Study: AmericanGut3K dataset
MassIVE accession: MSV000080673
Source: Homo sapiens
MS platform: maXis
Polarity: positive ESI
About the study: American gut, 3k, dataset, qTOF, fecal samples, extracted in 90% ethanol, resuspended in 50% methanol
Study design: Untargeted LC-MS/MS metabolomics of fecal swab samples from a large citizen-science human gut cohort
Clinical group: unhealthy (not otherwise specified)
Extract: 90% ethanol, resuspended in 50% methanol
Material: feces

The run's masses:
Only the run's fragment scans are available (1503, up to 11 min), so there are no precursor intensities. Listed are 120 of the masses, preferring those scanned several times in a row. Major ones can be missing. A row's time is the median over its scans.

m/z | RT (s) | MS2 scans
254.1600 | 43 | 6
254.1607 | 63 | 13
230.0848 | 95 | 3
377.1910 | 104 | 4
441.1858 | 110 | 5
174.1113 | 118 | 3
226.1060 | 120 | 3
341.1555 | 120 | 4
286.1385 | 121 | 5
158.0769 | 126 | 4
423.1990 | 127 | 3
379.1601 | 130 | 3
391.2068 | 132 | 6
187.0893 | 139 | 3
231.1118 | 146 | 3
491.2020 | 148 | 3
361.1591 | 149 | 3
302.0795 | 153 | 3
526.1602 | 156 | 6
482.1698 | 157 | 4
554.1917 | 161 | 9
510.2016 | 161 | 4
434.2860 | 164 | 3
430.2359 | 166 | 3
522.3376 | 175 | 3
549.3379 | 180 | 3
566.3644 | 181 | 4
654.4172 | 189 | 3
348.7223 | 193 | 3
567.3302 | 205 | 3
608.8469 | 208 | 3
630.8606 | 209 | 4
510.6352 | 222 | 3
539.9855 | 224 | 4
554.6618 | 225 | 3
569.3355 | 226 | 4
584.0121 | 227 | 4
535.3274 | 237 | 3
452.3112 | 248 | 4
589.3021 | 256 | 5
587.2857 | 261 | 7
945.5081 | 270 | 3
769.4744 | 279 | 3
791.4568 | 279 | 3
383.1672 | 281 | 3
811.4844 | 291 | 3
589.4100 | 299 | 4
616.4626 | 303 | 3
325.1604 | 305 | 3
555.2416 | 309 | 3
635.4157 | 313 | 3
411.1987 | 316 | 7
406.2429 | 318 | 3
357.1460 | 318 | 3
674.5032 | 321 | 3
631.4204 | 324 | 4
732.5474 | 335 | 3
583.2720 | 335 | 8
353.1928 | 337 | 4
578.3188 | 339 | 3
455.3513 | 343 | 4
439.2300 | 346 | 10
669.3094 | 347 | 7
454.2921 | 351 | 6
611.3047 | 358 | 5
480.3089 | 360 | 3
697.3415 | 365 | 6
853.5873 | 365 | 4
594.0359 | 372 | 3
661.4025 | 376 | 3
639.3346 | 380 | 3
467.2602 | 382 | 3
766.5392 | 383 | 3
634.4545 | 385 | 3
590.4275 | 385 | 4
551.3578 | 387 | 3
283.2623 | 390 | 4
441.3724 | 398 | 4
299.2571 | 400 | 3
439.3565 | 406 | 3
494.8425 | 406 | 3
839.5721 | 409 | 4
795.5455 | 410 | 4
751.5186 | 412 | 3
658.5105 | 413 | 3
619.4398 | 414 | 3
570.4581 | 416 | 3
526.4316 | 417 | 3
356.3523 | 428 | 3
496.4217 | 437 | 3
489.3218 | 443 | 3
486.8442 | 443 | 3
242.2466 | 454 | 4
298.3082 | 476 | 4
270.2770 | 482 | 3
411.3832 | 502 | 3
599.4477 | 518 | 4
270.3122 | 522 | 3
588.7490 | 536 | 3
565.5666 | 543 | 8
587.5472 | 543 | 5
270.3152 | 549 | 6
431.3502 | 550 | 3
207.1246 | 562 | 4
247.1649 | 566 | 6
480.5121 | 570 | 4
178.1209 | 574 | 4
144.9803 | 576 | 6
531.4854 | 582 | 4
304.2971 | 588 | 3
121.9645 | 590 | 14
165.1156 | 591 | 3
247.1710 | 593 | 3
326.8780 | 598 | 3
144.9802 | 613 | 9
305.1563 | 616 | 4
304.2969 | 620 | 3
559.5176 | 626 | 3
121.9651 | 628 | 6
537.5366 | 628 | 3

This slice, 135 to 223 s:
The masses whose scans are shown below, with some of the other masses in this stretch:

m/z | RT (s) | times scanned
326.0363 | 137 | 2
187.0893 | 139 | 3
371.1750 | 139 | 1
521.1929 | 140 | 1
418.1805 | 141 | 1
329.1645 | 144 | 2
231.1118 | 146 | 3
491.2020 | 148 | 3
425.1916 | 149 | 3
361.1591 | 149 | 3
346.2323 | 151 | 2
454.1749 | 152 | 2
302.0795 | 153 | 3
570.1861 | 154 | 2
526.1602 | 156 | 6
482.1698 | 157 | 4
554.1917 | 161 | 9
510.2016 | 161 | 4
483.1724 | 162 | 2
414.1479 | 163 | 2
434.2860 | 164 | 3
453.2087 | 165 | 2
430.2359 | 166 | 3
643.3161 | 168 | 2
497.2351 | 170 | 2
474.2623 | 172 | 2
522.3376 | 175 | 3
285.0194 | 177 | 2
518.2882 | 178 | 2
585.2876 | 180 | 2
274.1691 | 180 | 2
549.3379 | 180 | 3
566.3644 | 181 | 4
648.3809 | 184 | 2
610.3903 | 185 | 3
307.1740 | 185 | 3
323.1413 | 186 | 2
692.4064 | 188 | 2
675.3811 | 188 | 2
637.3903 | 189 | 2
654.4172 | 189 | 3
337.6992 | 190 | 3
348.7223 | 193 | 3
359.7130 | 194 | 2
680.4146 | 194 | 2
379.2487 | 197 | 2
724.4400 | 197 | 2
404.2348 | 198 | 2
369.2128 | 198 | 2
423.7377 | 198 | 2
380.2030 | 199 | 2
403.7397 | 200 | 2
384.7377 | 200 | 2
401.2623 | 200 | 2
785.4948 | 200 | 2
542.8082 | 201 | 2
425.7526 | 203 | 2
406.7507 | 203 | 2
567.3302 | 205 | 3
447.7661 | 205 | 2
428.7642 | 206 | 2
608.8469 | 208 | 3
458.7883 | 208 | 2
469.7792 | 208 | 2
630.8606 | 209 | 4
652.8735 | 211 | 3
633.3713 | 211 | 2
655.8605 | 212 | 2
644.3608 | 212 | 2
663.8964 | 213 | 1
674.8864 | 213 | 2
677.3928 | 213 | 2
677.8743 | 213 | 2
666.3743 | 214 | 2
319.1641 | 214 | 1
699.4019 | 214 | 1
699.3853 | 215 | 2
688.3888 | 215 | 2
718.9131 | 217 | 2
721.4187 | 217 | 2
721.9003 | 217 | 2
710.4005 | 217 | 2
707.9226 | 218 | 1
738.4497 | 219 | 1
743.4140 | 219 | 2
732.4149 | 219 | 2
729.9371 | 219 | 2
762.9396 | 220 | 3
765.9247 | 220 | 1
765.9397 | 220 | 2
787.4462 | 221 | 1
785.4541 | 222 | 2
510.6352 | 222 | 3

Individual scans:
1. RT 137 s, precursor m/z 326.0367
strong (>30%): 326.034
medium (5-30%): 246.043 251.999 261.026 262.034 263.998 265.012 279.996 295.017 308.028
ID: No annotation.

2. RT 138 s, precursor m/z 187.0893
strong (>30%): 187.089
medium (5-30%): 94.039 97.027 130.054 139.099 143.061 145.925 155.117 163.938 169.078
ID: Precursor loses H2O to 169.078.

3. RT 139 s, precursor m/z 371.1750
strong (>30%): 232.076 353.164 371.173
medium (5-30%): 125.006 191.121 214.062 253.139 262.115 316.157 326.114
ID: Precursor loses H2O to 353.164.

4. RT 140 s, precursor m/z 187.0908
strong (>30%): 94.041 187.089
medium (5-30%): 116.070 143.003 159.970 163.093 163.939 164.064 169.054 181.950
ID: No annotation.

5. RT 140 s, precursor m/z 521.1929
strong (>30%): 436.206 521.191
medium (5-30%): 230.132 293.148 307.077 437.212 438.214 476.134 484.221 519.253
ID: Precursor loses C2H7N to 476.134.

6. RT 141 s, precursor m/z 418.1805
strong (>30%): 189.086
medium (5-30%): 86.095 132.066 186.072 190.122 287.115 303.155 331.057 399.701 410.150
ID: Small ions: 132.066 C5H10NO3+.

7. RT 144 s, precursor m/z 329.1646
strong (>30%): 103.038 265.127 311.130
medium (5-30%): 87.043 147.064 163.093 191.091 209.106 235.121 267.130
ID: Small ions: 103.038 C4H7O3+, 87.043 C4H7O2+.

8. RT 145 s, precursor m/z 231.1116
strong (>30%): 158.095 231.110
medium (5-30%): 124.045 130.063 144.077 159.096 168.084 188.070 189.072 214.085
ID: Likely Tetrahydroharman-3-carboxylic acid, CC1NC(C(=O)O)Cc2c1[nH]c1ccccc21 (C13H14N2O2, [M+H]+). (p = 0.73). Class: Harmala alkaloids. A better scan would help confirm this.
Ranked candidates for C13H14N2O2 [M+H]+:
  Tetrahydroharman-3-carboxylic acid, CC1NC(C(=O)O)Cc2c1[nH]c1ccccc21, p=0.73
  not listed, p=0.27
Assigned peaks:
  158.095: C11H12N+
  188.070: C11H10NO2+
  214.085: C13H12NO2+
  231.110: precursor

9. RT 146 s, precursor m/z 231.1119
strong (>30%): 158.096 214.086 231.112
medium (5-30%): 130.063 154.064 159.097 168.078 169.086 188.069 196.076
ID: Likely Tetrahydroharman-3-carboxylic acid, CC1NC(C(=O)O)Cc2c1[nH]c1ccccc21 (C13H14N2O2, [M+H]+). (p = 0.80). Class: Harmala alkaloids. A better scan would help confirm this.
Ranked candidates for C13H14N2O2 [M+H]+:
  Tetrahydroharman-3-carboxylic acid, CC1NC(C(=O)O)Cc2c1[nH]c1ccccc21, p=0.80
  not listed, p=0.20
Assigned peaks:
  154.064: C11H8N+
  158.096: C11H12N+
  196.076: C13H10NO+
  214.086: C13H12NO2+
  231.112: precursor

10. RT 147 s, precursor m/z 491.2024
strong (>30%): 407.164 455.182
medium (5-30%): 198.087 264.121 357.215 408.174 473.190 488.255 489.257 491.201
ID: Precursor loses H2O to 473.190, 2 H2O to 455.182. Formula candidates: C24H30F2N4O3P+, score 0.20.

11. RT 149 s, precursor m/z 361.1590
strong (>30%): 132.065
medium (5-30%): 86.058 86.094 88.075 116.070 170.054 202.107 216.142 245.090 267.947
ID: Small ions: 132.065 C5H10NO3+, 116.070 C5H10NO2+, 88.075 C4H10NO+.

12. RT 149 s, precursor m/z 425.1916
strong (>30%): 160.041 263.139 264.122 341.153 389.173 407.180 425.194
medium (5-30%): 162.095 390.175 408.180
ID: C20H29N2O8+; most likely C20H28N2O8 as [M+H]+. No structure assigned. (p = 0.90). Class: Carboxylic acids and derivatives. A better scan would help confirm this.
Ranked candidates for C20H28N2O8 [M+H]+:
  O=C(CNC(Cc1ccccc1)C(=O)N1CCCC1C(=O)O)C(O)C(O)C(O)CO (in silico), p=0.10
  O=C(O)C1CCCN1C(=O)C(Cc1ccccc1)NCC1(O)OC(CO)C(O)C1O (in silico), p=0.04
  not listed, p=0.86
Assigned peaks:
  263.139: C14H19N2O3+
  264.122: C14H18NO4+
  407.180: C20H27N2O7+
  425.194: precursor

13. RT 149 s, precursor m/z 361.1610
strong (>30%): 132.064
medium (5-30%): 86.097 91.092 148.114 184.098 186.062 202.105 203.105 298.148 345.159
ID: Small ions: 132.064 C5H10NO3+, 86.097 C5H12N+.

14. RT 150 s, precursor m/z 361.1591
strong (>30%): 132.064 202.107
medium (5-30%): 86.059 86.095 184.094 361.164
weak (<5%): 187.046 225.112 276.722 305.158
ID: Small ions: 132.064 C5H10NO3+, 86.095 C5H12N+, 86.059 C4H8NO+.

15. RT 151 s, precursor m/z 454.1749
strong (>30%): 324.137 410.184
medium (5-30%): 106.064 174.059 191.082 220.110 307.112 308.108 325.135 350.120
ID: C19H28N5O6S+; most likely C19H27N5O6S as [M+H]+. No structure assigned. (p = 0.77).
Assigned peaks:
  106.064: C7H8N+
  174.059: C7H12NO2S+
  191.082: C10H11N2O2+
  220.110: C8H18N3O2S+
  324.137: C15H22N3O3S+
  350.120: C15H18N4O6+•
  410.184: C18H28N5O4S+

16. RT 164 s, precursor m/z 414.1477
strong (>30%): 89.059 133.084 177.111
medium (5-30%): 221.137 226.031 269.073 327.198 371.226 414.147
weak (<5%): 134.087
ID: C21H24N3O4S+; most likely C21H23N3O4S as [M+H]+. No structure assigned. (p = 0.81). Class: Benzothiazepines. A better scan would help confirm this.
Assigned peaks:
  226.031: C13H8NOS+
  269.073: C15H13N2OS+
  414.147: precursor

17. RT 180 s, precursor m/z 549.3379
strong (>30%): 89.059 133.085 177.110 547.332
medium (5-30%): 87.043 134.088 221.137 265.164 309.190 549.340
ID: Small ions: 89.059 C4H9O2+, 87.043 C4H7O2+.

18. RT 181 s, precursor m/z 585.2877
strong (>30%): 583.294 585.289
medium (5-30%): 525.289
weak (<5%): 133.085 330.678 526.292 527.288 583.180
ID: Ion formula probably C24H50KO13+. A better scan would help confirm this.

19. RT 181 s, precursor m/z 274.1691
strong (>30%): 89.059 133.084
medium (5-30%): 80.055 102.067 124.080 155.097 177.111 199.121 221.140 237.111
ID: Unknown.

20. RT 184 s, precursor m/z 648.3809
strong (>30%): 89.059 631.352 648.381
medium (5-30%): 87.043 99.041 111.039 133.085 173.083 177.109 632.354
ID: Ion formula probably C28H58NO15+. Another ion of the same compound would help confirm this. (p = 0.62).
Assigned peaks:
  87.043: C4H7O2+
  89.059: C4H9O2+
  173.083: C11H11NO+•
  631.352: C28H55O15+
  648.381: precursor

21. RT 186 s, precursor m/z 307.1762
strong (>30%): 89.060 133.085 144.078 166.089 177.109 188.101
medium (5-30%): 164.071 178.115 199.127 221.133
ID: Small ions: 89.060 C4H9O2+. Formula candidates: C14H27O7+, score 0.12.

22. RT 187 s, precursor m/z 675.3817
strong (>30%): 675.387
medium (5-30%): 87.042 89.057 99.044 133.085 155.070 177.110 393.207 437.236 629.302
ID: No annotation.

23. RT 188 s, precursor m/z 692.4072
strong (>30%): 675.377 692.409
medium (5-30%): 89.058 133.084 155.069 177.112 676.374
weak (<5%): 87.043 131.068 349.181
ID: Ion formula probably C30H62NO16+. Another ion of the same compound would help confirm this. (p = 0.73).
Assigned peaks:
  87.043: C4H7O2+
  675.377: C30H59O16+
  676.374: C29H58NO16+
  692.409: precursor

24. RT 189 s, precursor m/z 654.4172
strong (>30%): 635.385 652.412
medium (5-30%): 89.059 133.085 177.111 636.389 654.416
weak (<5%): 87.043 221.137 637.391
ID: [M+NH4]+ of C28H58O15; best candidate, uncertain: HO-PEG14-OH, OCCOCCOCCOCCOCCOCCOCCOCCOCCOCCOCCOCCOCCOCCO. The selected precursor is its M+2 isotope peak. (p = 0.69)

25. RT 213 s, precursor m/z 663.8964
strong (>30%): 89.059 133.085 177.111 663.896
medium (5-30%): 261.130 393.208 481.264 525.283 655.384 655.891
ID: Small ions: 89.059 C4H9O2+.

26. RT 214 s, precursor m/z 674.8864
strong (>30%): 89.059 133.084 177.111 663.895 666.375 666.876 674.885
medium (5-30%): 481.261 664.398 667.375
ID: Small ions: 89.059 C4H9O2+.

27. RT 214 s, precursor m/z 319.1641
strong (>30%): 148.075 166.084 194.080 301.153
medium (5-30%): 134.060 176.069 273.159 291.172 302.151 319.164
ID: C17H23N2O4+; most likely C17H22N2O4 as [M+H]+. No structure assigned. A better scan would help confirm this. (p = 0.75).
Ranked candidates for C17H22N2O4 [M+H]+:
  CCc1c(Cc2[nH]c(C(=O)O)c(C)c2CC)[nH]c(C(=O)O)c1C, p=0.12
  not listed, p=0.88
Assigned peaks:
  134.060: C8H8NO+
  148.075: C9H10NO+
  194.080: C10H12NO3+
  273.159: C16H21N2O2+
  301.153: C17H21N2O3+
  319.164: precursor

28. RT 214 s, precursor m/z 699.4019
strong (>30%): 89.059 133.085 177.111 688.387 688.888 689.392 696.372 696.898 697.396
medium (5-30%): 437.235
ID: Small ions: 89.059 C4H9O2+.

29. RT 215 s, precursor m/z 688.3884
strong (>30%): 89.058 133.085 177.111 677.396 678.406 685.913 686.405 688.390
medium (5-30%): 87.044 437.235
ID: Small ions: 87.044 C4H7O2+.

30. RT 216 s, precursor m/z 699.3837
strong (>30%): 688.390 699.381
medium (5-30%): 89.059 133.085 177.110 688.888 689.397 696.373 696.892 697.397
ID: Small ions: 89.059 C4H9O2+.

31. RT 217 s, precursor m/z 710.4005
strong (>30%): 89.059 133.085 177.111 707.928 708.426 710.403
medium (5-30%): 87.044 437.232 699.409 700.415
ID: Small ions: 89.059 C4H9O2+, 87.044 C4H7O2+.

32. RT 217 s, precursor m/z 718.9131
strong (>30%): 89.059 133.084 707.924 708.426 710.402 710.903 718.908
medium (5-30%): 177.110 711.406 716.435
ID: Small ions: 89.059 C4H9O2+.

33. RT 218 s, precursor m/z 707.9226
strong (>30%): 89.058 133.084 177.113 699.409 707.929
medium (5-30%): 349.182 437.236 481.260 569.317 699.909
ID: No annotation.

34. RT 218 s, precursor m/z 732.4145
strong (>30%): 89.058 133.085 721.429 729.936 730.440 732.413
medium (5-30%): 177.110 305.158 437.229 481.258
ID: Ion formula probably C35H55N8O9+. The selected precursor is its M+1 isotope peak. (p = 0.56)

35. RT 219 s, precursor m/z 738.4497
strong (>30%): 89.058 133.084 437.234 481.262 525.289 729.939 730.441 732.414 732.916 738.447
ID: Unassigned.

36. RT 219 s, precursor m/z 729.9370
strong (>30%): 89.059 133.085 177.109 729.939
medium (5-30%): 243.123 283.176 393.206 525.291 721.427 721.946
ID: Small ions: 89.059 C4H9O2+.

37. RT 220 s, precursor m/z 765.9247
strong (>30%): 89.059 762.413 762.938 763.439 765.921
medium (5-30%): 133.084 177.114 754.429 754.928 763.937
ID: Small ions: 89.059 C4H9O2+.

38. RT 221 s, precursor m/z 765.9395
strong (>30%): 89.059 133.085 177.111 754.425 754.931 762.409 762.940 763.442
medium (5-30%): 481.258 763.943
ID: Small ions: 89.059 C4H9O2+.

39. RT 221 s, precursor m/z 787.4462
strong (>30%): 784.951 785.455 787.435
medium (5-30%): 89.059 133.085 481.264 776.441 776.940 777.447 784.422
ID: Small ions: 89.059 C4H9O2+.

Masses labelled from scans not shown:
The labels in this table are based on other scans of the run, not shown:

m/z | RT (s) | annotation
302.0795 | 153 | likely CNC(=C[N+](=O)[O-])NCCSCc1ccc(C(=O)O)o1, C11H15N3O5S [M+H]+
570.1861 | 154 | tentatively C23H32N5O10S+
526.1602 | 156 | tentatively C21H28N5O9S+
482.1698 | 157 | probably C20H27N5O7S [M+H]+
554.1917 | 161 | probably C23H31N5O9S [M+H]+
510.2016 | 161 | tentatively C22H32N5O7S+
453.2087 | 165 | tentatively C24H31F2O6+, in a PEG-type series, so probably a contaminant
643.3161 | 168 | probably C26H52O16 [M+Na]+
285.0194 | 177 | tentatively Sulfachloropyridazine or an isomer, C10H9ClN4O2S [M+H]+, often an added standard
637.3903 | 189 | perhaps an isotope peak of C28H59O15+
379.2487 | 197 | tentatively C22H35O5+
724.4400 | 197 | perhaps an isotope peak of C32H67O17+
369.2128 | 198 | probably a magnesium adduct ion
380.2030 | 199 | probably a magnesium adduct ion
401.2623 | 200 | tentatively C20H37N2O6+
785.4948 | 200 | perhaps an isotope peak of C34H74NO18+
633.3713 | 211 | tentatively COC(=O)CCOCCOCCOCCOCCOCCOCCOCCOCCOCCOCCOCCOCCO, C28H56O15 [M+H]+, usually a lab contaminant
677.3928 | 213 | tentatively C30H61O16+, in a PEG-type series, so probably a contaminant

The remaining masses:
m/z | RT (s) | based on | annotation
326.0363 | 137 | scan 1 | unassigned
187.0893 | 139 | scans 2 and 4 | unassigned
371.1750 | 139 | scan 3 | unassigned
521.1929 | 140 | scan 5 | unassigned
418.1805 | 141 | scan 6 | unassigned
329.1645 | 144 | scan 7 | unassigned
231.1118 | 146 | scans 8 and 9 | likely Tetrahydroharman-3-carboxylic acid, C13H14N2O2 [M+H]+
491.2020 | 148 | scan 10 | unassigned
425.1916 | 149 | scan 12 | probably C20H28N2O8 [M+H]+
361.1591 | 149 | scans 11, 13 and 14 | unassigned
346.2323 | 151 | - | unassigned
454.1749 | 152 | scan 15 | probably C19H27N5O6S [M+H]+
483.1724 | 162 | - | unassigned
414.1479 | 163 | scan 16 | probably C21H23N3O4S [M+H]+
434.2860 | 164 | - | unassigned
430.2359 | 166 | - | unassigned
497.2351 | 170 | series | likely an ethoxylated polymer, one of a series with steps of C2H4O
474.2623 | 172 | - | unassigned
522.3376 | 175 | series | likely an ethoxylated polymer, one of a series with steps of C2H4O
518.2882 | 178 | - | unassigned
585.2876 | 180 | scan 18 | tentatively C24H50KO13+, in a PEG-type series, so probably a contaminant
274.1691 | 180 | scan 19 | unassigned
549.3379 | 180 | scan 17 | unassigned
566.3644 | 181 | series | likely an ethoxylated polymer, one of a series with steps of C2H4O
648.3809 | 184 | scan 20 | tentatively C28H58NO15+
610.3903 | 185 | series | likely an ethoxylated polymer, one of a series with steps of C2H4O
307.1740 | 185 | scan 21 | unassigned
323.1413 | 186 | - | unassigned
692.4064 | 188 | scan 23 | tentatively C30H62NO16+
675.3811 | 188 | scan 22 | unassigned
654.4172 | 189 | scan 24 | perhaps an isotope peak of C28H62NO15+, in a PEG-type series, so probably a contaminant
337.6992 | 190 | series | likely an ethoxylated polymer, one of a series with steps of C2H4O
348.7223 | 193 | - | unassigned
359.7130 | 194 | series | likely an ethoxylated polymer, one of a series with steps of C2H4O
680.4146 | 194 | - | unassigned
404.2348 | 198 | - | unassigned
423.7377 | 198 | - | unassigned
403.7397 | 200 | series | likely an ethoxylated polymer, one of a series with steps of C2H4O
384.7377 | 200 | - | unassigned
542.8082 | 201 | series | likely an ethoxylated polymer, one of a series with steps of C2H4O
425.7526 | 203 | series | likely an ethoxylated polymer, one of a series with steps of C2H4O
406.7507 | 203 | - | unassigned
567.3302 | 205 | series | likely an ethoxylated polymer, one of a series with steps of C2H4O
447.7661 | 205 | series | likely an ethoxylated polymer, one of a series with steps of C2H4O
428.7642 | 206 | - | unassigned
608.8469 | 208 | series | likely an ethoxylated polymer, one of a series with steps of C2H4O
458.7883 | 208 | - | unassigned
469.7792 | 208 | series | likely an ethoxylated polymer, one of a series with steps of C2H4O
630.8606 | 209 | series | likely an ethoxylated polymer, one of a series with steps of C2H4O
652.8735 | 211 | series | likely an ethoxylated polymer, one of a series with steps of C2H4O
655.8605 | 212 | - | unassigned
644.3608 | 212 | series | likely an ethoxylated polymer, one of a series with steps of C2H4O
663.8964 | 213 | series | likely an ethoxylated polymer, one of a series with steps of C2H4O
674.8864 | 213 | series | likely an ethoxylated polymer, one of a series with steps of C2H4O
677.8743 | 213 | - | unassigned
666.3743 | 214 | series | likely an ethoxylated polymer, one of a series with steps of C2H4O
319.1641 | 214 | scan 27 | probably C17H22N2O4 [M+H]+
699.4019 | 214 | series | likely an ethoxylated polymer, one of a series with steps of C2H4O
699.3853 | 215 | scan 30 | unassigned
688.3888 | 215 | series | likely an ethoxylated polymer, one of a series with steps of C2H4O
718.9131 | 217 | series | likely an ethoxylated polymer, one of a series with steps of C2H4O
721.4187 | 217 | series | likely an ethoxylated polymer, one of a series with steps of C2H4O
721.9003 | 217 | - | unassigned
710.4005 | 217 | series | likely an ethoxylated polymer, one of a series with steps of C2H4O
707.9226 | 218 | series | likely an ethoxylated polymer, one of a series with steps of C2H4O
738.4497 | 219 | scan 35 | unassigned
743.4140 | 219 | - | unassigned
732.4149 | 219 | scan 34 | perhaps an isotope peak of C35H55N8O9+, in a PEG-type series, so probably a contaminant
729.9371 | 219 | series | likely an ethoxylated polymer, one of a series with steps of C2H4O
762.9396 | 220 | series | likely an ethoxylated polymer, one of a series with steps of C2H4O
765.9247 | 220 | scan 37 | unassigned
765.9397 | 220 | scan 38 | unassigned
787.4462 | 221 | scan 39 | unassigned
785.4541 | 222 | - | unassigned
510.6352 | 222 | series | likely an ethoxylated polymer, one of a series with steps of C2H4O